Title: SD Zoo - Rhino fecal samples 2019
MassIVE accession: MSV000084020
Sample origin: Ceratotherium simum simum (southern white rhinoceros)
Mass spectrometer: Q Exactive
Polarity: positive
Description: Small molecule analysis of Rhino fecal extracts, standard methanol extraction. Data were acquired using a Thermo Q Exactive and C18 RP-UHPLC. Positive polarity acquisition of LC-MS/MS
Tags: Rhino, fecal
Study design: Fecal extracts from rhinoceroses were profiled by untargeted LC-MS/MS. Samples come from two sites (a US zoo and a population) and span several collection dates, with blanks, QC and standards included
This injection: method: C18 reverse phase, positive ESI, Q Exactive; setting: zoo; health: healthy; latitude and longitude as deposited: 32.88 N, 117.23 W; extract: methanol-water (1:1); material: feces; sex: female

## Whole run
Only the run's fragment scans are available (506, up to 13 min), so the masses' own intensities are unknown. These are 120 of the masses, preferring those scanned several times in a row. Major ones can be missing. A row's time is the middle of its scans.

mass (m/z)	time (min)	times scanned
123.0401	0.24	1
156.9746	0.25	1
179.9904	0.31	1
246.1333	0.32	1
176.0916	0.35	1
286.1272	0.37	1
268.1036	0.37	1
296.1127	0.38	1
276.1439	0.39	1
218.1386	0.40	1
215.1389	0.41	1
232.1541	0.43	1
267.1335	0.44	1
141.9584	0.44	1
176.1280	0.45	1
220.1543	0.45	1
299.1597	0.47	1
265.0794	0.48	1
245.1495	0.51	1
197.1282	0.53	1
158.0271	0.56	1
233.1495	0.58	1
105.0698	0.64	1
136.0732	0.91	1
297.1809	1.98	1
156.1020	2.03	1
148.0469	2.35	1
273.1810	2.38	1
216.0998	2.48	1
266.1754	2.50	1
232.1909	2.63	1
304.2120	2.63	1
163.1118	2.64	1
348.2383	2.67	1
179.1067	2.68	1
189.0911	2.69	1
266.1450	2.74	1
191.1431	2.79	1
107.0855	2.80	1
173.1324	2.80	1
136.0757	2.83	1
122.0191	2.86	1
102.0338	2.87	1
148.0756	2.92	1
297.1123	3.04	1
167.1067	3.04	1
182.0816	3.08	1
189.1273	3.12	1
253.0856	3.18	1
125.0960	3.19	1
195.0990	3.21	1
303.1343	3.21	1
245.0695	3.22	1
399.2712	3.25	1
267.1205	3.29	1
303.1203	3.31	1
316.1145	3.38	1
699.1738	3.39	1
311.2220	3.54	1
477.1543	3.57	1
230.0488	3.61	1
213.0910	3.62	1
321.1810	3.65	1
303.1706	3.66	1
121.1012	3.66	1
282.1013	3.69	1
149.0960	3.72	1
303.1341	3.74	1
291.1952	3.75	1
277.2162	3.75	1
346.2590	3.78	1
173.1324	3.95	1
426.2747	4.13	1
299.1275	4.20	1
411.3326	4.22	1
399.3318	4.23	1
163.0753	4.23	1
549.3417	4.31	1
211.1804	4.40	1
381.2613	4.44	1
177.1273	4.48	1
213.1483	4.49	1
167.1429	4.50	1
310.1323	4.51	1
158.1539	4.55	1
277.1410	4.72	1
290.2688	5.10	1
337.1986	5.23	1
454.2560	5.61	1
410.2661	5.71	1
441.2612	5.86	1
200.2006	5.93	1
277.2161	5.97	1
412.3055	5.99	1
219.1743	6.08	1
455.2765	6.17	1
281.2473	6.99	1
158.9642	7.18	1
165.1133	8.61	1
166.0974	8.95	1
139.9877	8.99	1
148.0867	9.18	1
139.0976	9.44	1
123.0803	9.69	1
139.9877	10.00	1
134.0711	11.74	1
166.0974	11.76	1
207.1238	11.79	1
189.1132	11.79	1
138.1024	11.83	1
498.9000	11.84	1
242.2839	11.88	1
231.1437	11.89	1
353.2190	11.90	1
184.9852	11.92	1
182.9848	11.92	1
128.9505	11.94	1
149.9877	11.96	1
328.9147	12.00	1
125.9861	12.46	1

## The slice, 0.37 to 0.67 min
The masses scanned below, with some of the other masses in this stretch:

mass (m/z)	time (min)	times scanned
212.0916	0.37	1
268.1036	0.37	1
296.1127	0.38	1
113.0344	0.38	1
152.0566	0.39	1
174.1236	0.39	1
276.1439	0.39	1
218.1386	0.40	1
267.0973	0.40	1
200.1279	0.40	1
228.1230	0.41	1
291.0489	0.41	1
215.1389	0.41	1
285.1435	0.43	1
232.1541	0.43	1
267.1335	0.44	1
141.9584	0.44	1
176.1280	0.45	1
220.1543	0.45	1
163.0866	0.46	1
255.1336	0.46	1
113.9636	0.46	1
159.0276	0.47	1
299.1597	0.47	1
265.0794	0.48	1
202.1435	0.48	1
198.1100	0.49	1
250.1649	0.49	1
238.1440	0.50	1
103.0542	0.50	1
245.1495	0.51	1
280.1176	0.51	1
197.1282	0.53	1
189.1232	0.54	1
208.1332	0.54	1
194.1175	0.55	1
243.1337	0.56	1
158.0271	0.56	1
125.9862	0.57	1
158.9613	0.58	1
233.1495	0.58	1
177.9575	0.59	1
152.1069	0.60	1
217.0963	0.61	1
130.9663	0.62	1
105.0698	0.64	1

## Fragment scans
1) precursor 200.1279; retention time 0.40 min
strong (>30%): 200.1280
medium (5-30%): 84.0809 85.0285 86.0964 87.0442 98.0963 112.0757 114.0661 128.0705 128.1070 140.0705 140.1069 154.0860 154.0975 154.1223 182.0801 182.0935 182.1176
Ion formula C10H18NO3+; adduct and structure open. Confidence 0.98.
Peaks:
- 200.1280 C10H18NO3+ precursor
- 182.1176 C10H16NO2+ (loss of H2O)
- 182.0935 C10H14O3+•
- 154.1223 C9H16NO+ (loss of CH2O2)
- 154.0860 C8H12NO2+ (loss of C2H6O)
- 140.1069 C8H14NO+ (loss of C2H4O2)
- 140.0705 C7H10NO2+ (loss of C3H8O)
- 128.1070 C7H14NO+ (loss of C3H4O2)
- 128.0705 C6H10NO2+ (loss of C4H8O)
- 112.0757 C6H10NO+ (loss of C4H8O2)
- 98.0963 C6H12N+
- 87.0442 C4H7O2+
- 86.0964 C5H12N+
- 85.0285 C4H5O2+
- 84.0809 C5H10N+

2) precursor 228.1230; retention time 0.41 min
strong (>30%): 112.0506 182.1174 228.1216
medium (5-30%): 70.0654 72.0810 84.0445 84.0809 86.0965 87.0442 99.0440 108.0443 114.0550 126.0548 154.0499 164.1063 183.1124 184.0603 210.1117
Ion formula C11H18NO4+; adduct and structure open. Confidence 1.00.
Peaks:
- 228.1216 C11H18NO4+ precursor
- 210.1117 C11H16NO3+ (loss of H2O)
- 184.0603 C8H10NO4+ (loss of C3H8)
- 182.1174 C10H16NO2+ (loss of CH2O2)
- 164.1063 C10H14NO+ (loss of CH2O2 + H2O)
- 154.0499 C7H8NO3+ (loss of C4H10O)
- 126.0548 C6H8NO2+
- 114.0550 C5H8NO2+
- 108.0443 C6H6NO+
- 99.0440 C5H7O2+
- 87.0442 C4H7O2+
- 86.0965 C5H12N+
- 84.0809 C5H10N+
- 84.0445 C4H6NO+
- 72.0810 C4H10N+
- 70.0654 C4H8N+
Possible structures for C11H17NO4 [M+H]+ (probability):
- CCC(C)C(NC(=O)C=CC(C)=O)C(=O)O (in silico): 0.12
- none of these: 0.88

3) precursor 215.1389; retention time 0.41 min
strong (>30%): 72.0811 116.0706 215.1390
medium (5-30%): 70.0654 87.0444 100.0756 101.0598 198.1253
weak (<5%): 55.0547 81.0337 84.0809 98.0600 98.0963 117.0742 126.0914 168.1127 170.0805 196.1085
Level 3: C10H18N2O3 | [M+H]+ | Valylproline or isomer | C1CCC(C(=O)O)N1C(=O)C(N)C(C)C. (Organic acids and derivatives / Carboxylic acids and derivatives).
Peaks:
- 215.1390 C10H19N2O3+ precursor
- 170.0805 C8H12NO3+ (loss of C2H7N)
- 116.0706 C5H10NO2+ (loss of C5H9NO)
- 84.0809 C5H10N+
- 72.0811 C4H10N+
- 70.0654 C4H8N+
- 55.0547 C4H7+

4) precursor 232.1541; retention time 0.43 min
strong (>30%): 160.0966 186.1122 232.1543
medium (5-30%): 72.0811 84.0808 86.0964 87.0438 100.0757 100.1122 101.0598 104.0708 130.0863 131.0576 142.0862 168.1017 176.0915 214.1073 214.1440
Ion formula C11H22NO4+; adduct and structure open. Confidence 0.99.
Peaks:
- 232.1543 C11H22NO4+ precursor
- 214.1440 C11H20NO3+ (loss of H2O)
- 186.1122 C9H16NO3+ (loss of C2H6O)
- 176.0915 C7H14NO4+ (loss of C4H8)
- 168.1017 C9H14NO2+
- 160.0966 C7H14NO3+ (loss of C4H8O)
- 142.0862 C7H12NO2+ (loss of C4H10O2)
- 130.0863 C6H12NO2+
- 104.0708 C4H10NO2+
- 101.0598 C5H9O2+
- 100.1122 C6H14N+
- 100.0757 C5H10NO+
- 87.0438 C4H7O2+
- 86.0964 C5H12N+
- 84.0808 C5H10N+
- 72.0811 C4H10N+

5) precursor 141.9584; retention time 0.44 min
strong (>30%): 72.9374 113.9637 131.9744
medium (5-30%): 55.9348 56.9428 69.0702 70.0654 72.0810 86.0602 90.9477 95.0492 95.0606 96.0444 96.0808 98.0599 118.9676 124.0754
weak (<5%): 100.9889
Likely iron adduct ion: FeC3H4NO2+. Confidence 0.97.

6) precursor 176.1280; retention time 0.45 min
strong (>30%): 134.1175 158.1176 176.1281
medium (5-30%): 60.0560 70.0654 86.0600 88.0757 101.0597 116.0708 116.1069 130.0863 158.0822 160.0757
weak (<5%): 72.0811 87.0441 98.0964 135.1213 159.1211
C8H18NO3+; most likely C8H17NO3 as [M+H]+. No structure assigned. Confidence 0.98.
Peaks:
- 176.1281 C8H18NO3+ precursor
- 158.1176 C8H16NO2+ (loss of H2O)
- 134.1175 C6H16NO2+ (loss of C2H2O)
- 130.0863 C6H12NO2+ (loss of C2H6O)
- 116.1069 C6H14NO+ (loss of C2H4O2)
- 116.0708 C5H10NO2+ (loss of C3H8O)
- 101.0597 C5H9O2+ (loss of C3H9NO)
- 98.0964 C6H12N+ (loss of C2H6O3)
- 88.0757 C4H10NO+ (loss of C4H8O2)
- 86.0600 C4H8NO+ (loss of C4H10O2)
- 70.0654 C4H8N+
Possible structures for C8H17NO3 [M+H]+ (probability):
- N,N-bis(3-hydroxypropyl)acetamide, CC(=O)N(CCCO)CCCO: 0.32
- none of these: 0.68

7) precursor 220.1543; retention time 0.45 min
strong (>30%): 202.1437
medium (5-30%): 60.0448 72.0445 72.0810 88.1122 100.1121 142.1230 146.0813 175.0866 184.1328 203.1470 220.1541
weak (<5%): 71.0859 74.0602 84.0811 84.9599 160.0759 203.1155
C10H22NO4+; most likely C10H21NO4 as [M+H]+. No structure assigned. Confidence 0.94.
Peaks:
- 220.1541 C10H22NO4+ precursor
- 202.1437 C10H20NO3+ (loss of H2O)
- 184.1328 C10H18NO2+ (loss of 2 H2O)
- 146.0813 C6H12NO3+ (loss of C4H10O)
- 142.1230 C8H16NO+ (loss of C2H6O3)
- 100.1121 C6H14N+
- 88.1122 C5H14N+
- 74.0602 C3H8NO+
- 72.0810 C4H10N+
- 72.0445 C3H6NO+
- 71.0859 C5H11+
- 60.0448 C2H6NO+

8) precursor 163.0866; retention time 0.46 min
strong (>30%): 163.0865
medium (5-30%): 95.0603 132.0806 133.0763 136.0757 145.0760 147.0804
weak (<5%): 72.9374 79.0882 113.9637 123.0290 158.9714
C9H11N2O+; most likely C9H10N2O as [M+H]+. No structure assigned.

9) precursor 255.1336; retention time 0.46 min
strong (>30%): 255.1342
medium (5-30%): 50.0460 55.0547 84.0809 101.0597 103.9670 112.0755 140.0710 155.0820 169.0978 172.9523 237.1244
Ion formula C12H19N2O4+; adduct and structure open. This scan alone may not settle the call. Confidence 0.95.
Peaks:
- 255.1342 C12H19N2O4+ precursor
- 169.0978 C8H13N2O2+ (loss of C4H6O2)
- 155.0820 C7H11N2O2+
- 140.0710 C7H10NO2+
- 112.0755 C6H10NO+
- 101.0597 C5H9O2+
- 84.0809 C5H10N+
- 55.0547 C4H7+

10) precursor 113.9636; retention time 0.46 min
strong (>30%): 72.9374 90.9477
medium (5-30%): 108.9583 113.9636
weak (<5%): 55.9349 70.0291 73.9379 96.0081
Likely iron adduct ion: FeC2H4NO+. Confidence 0.97.

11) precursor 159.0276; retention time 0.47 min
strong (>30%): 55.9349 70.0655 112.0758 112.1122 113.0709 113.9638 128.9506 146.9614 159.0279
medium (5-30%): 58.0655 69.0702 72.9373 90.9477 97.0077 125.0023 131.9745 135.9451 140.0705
No confident formula. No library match.

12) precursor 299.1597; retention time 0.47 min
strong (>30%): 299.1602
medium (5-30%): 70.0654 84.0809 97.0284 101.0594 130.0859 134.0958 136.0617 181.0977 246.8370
Ion formula probably C14H23N2O5+. This scan alone may not settle the call. Confidence 0.89.
Peaks:
- 299.1602 C14H23N2O5+ precursor
- 181.0977 C9H13N2O2+
- 134.0958 C9H12N+
- 130.0859 C6H12NO2+
- 101.0594 C5H9O2+
- 97.0284 C5H5O2+
- 84.0809 C5H10N+
- 70.0654 C4H8N+

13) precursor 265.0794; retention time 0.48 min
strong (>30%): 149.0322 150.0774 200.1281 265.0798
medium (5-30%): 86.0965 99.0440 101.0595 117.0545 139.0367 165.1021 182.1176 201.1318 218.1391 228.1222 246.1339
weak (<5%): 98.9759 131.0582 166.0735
[M+Na]+ of C10H14N2O5, probably Thymidine, Cc1cn(C2CC(O)C(CO)O2)c(=O)[nH]c1=O. Confidence 0.75. Class: Pyrimidine nucleosides.
Peaks:
- 265.0798 C10H14N2NaO5+ precursor
- 149.0322 C5H6N2NaO2+
- 139.0367 C5H8NaO3+
- 131.0582 C6H8N2Na+
- 117.0545 C5H9O3+ from *C1CC(O)C(CO)O1
- 101.0595 C5H9O2+
- 99.0440 C5H7O2+
- 86.0965 C5H12N+
Possible structures for C10H14N2O5 [M+Na]+ (probability):
- Thymidine, Cc1cn(C2CC(O)C(CO)O2)c(=O)[nH]c1=O: 0.75
- none of these: 0.25

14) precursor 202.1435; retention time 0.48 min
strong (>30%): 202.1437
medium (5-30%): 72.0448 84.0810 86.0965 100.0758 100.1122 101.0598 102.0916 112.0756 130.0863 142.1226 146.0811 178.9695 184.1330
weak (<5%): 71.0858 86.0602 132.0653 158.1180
Comes out with scan 7, and the two masses fit one molecule, C10H21NO4, as [M+H]+ there and [M+H-H2O]+ here. The ion is then C10H20NO3+.
Peaks:
- 202.1437 C10H20NO3+ precursor
- 184.1330 C10H18NO2+ (loss of H2O)
- 158.1180 C8H16NO2+ (loss of C2H4O)
- 146.0811 C6H12NO3+ (loss of C4H8)
- 142.1226 C8H16NO+ (loss of C2H4O2)
- 132.0653 C5H10NO3+ (loss of C5H10)
- 130.0863 C6H12NO2+ (loss of C4H8O)
- 112.0756 C6H10NO+ (loss of C4H10O2)
- 102.0916 C5H12NO+
- 101.0598 C5H9O2+
- 100.1122 C6H14N+
- 100.0758 C5H10NO+
- 86.0965 C5H12N+
- 86.0602 C4H8NO+
- 84.0810 C5H10N+
- 72.0448 C3H6NO+
- 71.0858 C5H11+

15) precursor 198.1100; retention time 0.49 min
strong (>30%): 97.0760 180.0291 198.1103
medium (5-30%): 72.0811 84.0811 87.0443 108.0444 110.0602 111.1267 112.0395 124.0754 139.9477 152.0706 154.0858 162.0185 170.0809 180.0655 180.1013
Comes out with scan 6, and the two masses fit one molecule, C8H17NO3, as [M+H]+ there and [M+Na]+ here. So this ion is probably C8H17NNaO3+.

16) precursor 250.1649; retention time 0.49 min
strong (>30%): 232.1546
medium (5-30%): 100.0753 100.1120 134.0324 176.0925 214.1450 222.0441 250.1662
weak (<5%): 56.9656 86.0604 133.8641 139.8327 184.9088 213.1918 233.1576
Ion formula C11H24NO5+; adduct and structure open. This ion alone may not settle the call. Confidence 0.94.
Peaks:
- 250.1662 C11H24NO5+ precursor
- 232.1546 C11H22NO4+ (loss of H2O)
- 176.0925 C7H14NO4+ (loss of C4H10O)
- 100.1120 C6H14N+
- 100.0753 C5H10NO+
- 86.0604 C4H8NO+

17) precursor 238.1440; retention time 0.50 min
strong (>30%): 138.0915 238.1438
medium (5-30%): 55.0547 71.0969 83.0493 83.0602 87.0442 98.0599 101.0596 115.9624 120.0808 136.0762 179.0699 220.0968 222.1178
C13H20NO3+; most likely C13H19NO3 as [M+H]+. No structure assigned. Confidence 0.71.
Peaks:
- 238.1438 C13H20NO3+ precursor
- 179.0699 C10H11O3+ (loss of C3H9N)
- 138.0915 C8H12NO+
- 136.0762 C8H10NO+
- 120.0808 C8H10N+
- 101.0596 C5H9O2+
- 98.0599 C5H8NO+
- 87.0442 C4H7O2+
- 83.0493 C5H7O+
- 55.0547 C4H7+
Possible structures for C13H19NO3 [M+H]+ (probability):
- 7-Angelylretronecine, CC=C(C)C(=O)OC1CCN2CC=C(CO)C12: 0.38
- CC=C(C)C(=O)OCC1=CCN2CCC(O)C12: 0.07
- CC=C(C)C(=O)OCC1=CCN2CC(O)CC12: 0.06
- CC=C(C)C(=O)OC1CC2C(CO)=CCN2C1: 0.05
- none of these: 0.44

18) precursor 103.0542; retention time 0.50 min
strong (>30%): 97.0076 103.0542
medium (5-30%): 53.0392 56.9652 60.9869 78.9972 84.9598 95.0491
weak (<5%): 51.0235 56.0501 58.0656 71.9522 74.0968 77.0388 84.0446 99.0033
Ion formula probably C8H7+. Possibly formed in the source. Some main peaks are unassigned, so the spectrum may be mixed.

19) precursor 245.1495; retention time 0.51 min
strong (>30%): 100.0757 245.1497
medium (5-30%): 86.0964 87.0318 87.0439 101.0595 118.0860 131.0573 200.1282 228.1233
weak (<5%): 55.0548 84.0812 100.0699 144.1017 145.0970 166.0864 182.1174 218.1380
Ion formula C11H21N2O4+; adduct and structure open. Confidence 1.00. Class: Carboxylic acids and derivatives.
Peaks:
- 245.1497 C11H21N2O4+ precursor
- 228.1233 C11H18NO4+ (loss of NH3)
- 218.1380 C10H20NO4+ (loss of HCN)
- 200.1282 C10H18NO3+ (loss of CH3NO)
- 182.1174 C10H16NO2+ (loss of CH5NO2)
- 166.0864 C9H12NO2+
- 145.0970 C6H13N2O2+
- 144.1017 C7H14NO2+
- 118.0860 C5H12NO2+
- 101.0595 C5H9O2+
- 100.0757 C5H10NO+
- 87.0439 C4H7O2+
- 86.0964 C5H12N+
- 84.0812 C5H10N+
- 55.0548 C4H7+

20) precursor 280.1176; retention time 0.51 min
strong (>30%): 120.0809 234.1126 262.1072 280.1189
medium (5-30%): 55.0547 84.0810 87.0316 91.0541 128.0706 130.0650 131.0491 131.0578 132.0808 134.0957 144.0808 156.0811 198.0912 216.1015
Ion formula C14H18NO5+; adduct and structure open. Confidence 0.99.
Peaks:
- 280.1189 C14H18NO5+ precursor
- 262.1072 C14H16NO4+ (loss of H2O)
- 234.1126 C13H16NO3+ (loss of CH2O2)
- 216.1015 C13H14NO2+ (loss of CH2O2 + H2O)
- 198.0912 C13H12NO+
- 156.0811 C11H10N+
- 144.0808 C10H10N+
- 134.0957 C9H12N+
- 132.0808 C9H10N+
- 131.0491 C9H7O+
- 130.0650 C9H8N+
- 128.0706 C6H10NO2+
- 120.0809 C8H10N+
- 91.0541 C7H7+
- 84.0810 C5H10N+
- 55.0547 C4H7+
Possible structures for C14H19NO6 [M+H-H2O]+ (probability):
- O=C(O)C(Cc1ccccc1)NCC(=O)C(O)C(O)CO: 0.27
- O=C(O)C(Cc1ccccc1)NCC1(O)OCC(O)C1O: 0.11
- none of these: 0.62

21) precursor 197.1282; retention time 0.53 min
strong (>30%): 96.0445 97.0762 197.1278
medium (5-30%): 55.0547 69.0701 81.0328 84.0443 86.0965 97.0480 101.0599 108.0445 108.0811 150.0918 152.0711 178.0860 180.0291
Ion formula C10H17N2O2+; adduct and structure open. Possibly formed in the source. Confidence 0.99.
Peaks:
- 197.1278 C10H17N2O2+ precursor
- 152.0711 C8H10NO2+ (loss of C2H7N)
- 150.0918 C9H12NO+ (loss of CH5NO)
- 108.0811 C7H10N+ (loss of C3H7NO2)
- 108.0445 C6H6NO+ (loss of C4H11NO)
- 101.0599 C5H9O2+ (loss of C5H8N2)
- 97.0762 C5H9N2+
- 96.0445 C5H6NO+
- 86.0965 C5H12N+
- 84.0443 C4H6NO+
- 81.0328 C5H5O+
- 69.0701 C5H9+
- 55.0547 C4H7+

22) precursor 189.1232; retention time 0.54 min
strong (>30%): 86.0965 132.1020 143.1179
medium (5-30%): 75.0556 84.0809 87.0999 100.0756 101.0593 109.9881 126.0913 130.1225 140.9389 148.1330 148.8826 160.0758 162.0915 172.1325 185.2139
C8H17N2O3+; most likely C8H16N2O3 as [M+H]+. No structure assigned. Confidence 0.95. Class: Carboxylic acids and derivatives.
Peaks:
- 143.1179 C7H15N2O+ (loss of CH2O2)
- 132.1020 C6H14NO2+ (loss of C2H3NO)
- 130.1225 C7H16NO+ (loss of CHNO2)
- 126.0913 C7H12NO+ (loss of CH5NO2)
- 101.0593 C5H9O2+ (loss of C3H8N2O)
- 100.0756 C5H10NO+ (loss of C3H7NO2)
- 86.0965 C5H12N+
- 84.0809 C5H10N+
- 75.0556 C2H7N2O+
Possible structures for C8H16N2O3 [M+H]+ (probability):
- Gly-Ile, CCC(C)C(NC(=O)CN)C(=O)O: 0.17
- Gly-Leu, CC(C)CC(NC(=O)CN)C(=O)O: 0.09
- none of these: 0.74

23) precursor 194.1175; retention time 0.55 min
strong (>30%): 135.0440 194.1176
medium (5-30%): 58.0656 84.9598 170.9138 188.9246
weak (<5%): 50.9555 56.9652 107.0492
Tentatively (4-carboxyphenyl)methyl-trimethylazanium, C[N+](C)(C)Cc1ccc(C(=O)O)cc1 (C11H16NO2, [M]+). Confidence 0.68. Class: Benzene and substituted derivatives.
Peaks:
- 194.1176 C11H16NO2+ precursor
- 135.0440 C8H7O2+ (loss of C3H9N)
- 107.0492 C7H7O+ (loss of C4H9NO)
- 58.0656 C3H8N+
Possible structures for C11H16NO2 [M]+ (probability):
- (4-carboxyphenyl)methyl-trimethylazanium, C[N+](C)(C)Cc1ccc(C(=O)O)cc1: 0.68
- (3-carboxyphenyl)methyl-trimethylazanium, C[N+](C)(C)Cc1cccc(C(=O)O)c1: 0.03
- none of these: 0.29

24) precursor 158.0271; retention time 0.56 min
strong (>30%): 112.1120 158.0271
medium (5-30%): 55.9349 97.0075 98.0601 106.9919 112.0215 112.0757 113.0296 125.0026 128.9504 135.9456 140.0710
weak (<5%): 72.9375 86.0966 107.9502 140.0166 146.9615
Ion formula probably C6H8NO2S+. This spectrum alone may not be enough to confirm it.

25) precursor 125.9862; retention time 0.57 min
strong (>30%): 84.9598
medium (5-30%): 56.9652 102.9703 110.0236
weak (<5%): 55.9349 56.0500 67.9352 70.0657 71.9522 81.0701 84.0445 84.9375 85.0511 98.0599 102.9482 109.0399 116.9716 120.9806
Likely calcium adduct ion: CaC3H4NO2+. Confidence 0.65.

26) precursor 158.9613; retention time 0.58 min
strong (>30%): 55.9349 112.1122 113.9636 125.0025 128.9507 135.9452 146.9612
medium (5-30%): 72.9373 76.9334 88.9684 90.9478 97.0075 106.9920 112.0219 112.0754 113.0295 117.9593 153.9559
Reads as salt cluster ion. Confidence 0.97.

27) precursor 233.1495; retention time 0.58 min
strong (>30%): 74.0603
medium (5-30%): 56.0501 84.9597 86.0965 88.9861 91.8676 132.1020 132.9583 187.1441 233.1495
C10H21N2O4+; most likely C10H20N2O4 as [M+H]+. No structure assigned. Confidence 0.97. Class: Carboxylic acids and derivatives.
Peaks:
- 233.1495 C10H21N2O4+ precursor
- 187.1441 C9H19N2O2+ (loss of CH2O2)
- 132.1020 C6H14NO2+
- 88.9861 C2HO4+
- 86.0965 C5H12N+
- 74.0603 C3H8NO+
- 56.0501 C3H6N+

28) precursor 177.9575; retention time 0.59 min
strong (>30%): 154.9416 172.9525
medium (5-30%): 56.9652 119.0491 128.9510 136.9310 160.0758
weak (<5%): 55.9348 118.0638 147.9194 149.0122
Reads as inorganic or metal-containing ion. Confidence 0.80.

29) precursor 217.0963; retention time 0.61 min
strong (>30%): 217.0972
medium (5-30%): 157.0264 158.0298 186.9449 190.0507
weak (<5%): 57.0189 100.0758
Ion formula probably C12H13N2O2+. This scan alone may not settle the call.

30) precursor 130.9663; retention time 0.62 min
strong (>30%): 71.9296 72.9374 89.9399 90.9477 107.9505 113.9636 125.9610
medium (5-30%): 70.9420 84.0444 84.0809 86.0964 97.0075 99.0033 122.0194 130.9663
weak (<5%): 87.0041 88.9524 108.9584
Likely iron adduct ion: FeC2H5NO2+. Confidence 0.97.

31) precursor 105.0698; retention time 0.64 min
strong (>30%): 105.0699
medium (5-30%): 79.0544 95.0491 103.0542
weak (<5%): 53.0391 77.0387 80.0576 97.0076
Ion formula C8H9+; adduct and structure open.

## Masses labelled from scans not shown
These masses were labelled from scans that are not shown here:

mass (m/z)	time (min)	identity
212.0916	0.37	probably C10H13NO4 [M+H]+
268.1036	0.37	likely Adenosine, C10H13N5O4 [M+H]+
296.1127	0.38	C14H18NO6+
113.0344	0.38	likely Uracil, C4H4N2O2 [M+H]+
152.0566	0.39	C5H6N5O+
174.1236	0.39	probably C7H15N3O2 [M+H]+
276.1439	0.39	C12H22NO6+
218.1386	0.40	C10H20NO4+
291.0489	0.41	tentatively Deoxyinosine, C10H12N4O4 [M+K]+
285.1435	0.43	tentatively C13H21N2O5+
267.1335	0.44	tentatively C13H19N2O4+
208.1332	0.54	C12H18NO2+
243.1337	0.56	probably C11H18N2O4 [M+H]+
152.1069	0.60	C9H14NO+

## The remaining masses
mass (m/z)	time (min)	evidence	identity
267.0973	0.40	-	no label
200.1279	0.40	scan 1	C10H18NO3+
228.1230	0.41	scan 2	C11H18NO4+
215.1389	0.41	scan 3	tentatively Valylproline or an isomer, C10H18N2O3 [M+H]+
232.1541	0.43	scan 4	C11H22NO4+
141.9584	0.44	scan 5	probably an iron adduct ion
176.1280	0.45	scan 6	probably C8H17NO3 [M+H]+
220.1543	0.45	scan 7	probably C10H21NO4 [M+H]+
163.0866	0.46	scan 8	probably C9H10N2O [M+H]+
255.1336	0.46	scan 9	probably C12H19N2O4+
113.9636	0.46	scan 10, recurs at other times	probably an iron adduct ion (perhaps background, or a peak's tail)
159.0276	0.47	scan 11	no label
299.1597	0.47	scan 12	tentatively C14H23N2O5+
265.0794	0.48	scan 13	likely Thymidine, C10H14N2O5 [M+Na]+
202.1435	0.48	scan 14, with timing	probably [M+H-H2O]+ of the molecule that gives 220.1543 (C10H21NO4)
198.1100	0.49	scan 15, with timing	probably [M+Na]+ of the molecule that gives 176.1280 (C8H17NO3)
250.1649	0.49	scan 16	probably C11H24NO5+
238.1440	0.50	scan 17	probably C13H19NO3 [M+H]+
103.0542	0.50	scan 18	tentatively C8H7+ (the spectrum may be mixed)
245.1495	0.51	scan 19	C11H21N2O4+
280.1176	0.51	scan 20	C14H18NO5+
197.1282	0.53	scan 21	C10H17N2O2+
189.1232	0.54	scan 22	probably C8H16N2O3 [M+H]+
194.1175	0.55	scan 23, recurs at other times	tentatively (4-carboxyphenyl)methyl-trimethylazanium, C11H16NO2 [M]+, usually a lab contaminant (perhaps background, or a peak's tail)
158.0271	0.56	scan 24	tentatively C6H8NO2S+
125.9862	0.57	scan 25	probably a calcium adduct ion
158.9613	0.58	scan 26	probably a salt cluster ion
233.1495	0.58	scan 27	probably C10H20N2O4 [M+H]+
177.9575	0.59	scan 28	probably an inorganic or metal-containing ion
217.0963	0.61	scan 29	tentatively C12H13N2O2+
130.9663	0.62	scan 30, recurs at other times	probably an iron adduct ion (perhaps background, or a peak's tail)
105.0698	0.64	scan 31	probably C8H9+

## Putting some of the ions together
- At 0.45 min, 2 masses probably come from one molecule, C8H17NO3: 176.1280 [M+H]+ and 198.1100 [M+Na]+.
- At 0.45 min, 2 masses probably come from one molecule, C10H21NO4: 220.1543 [M+H]+ and 202.1435 [M+H-H2O]+.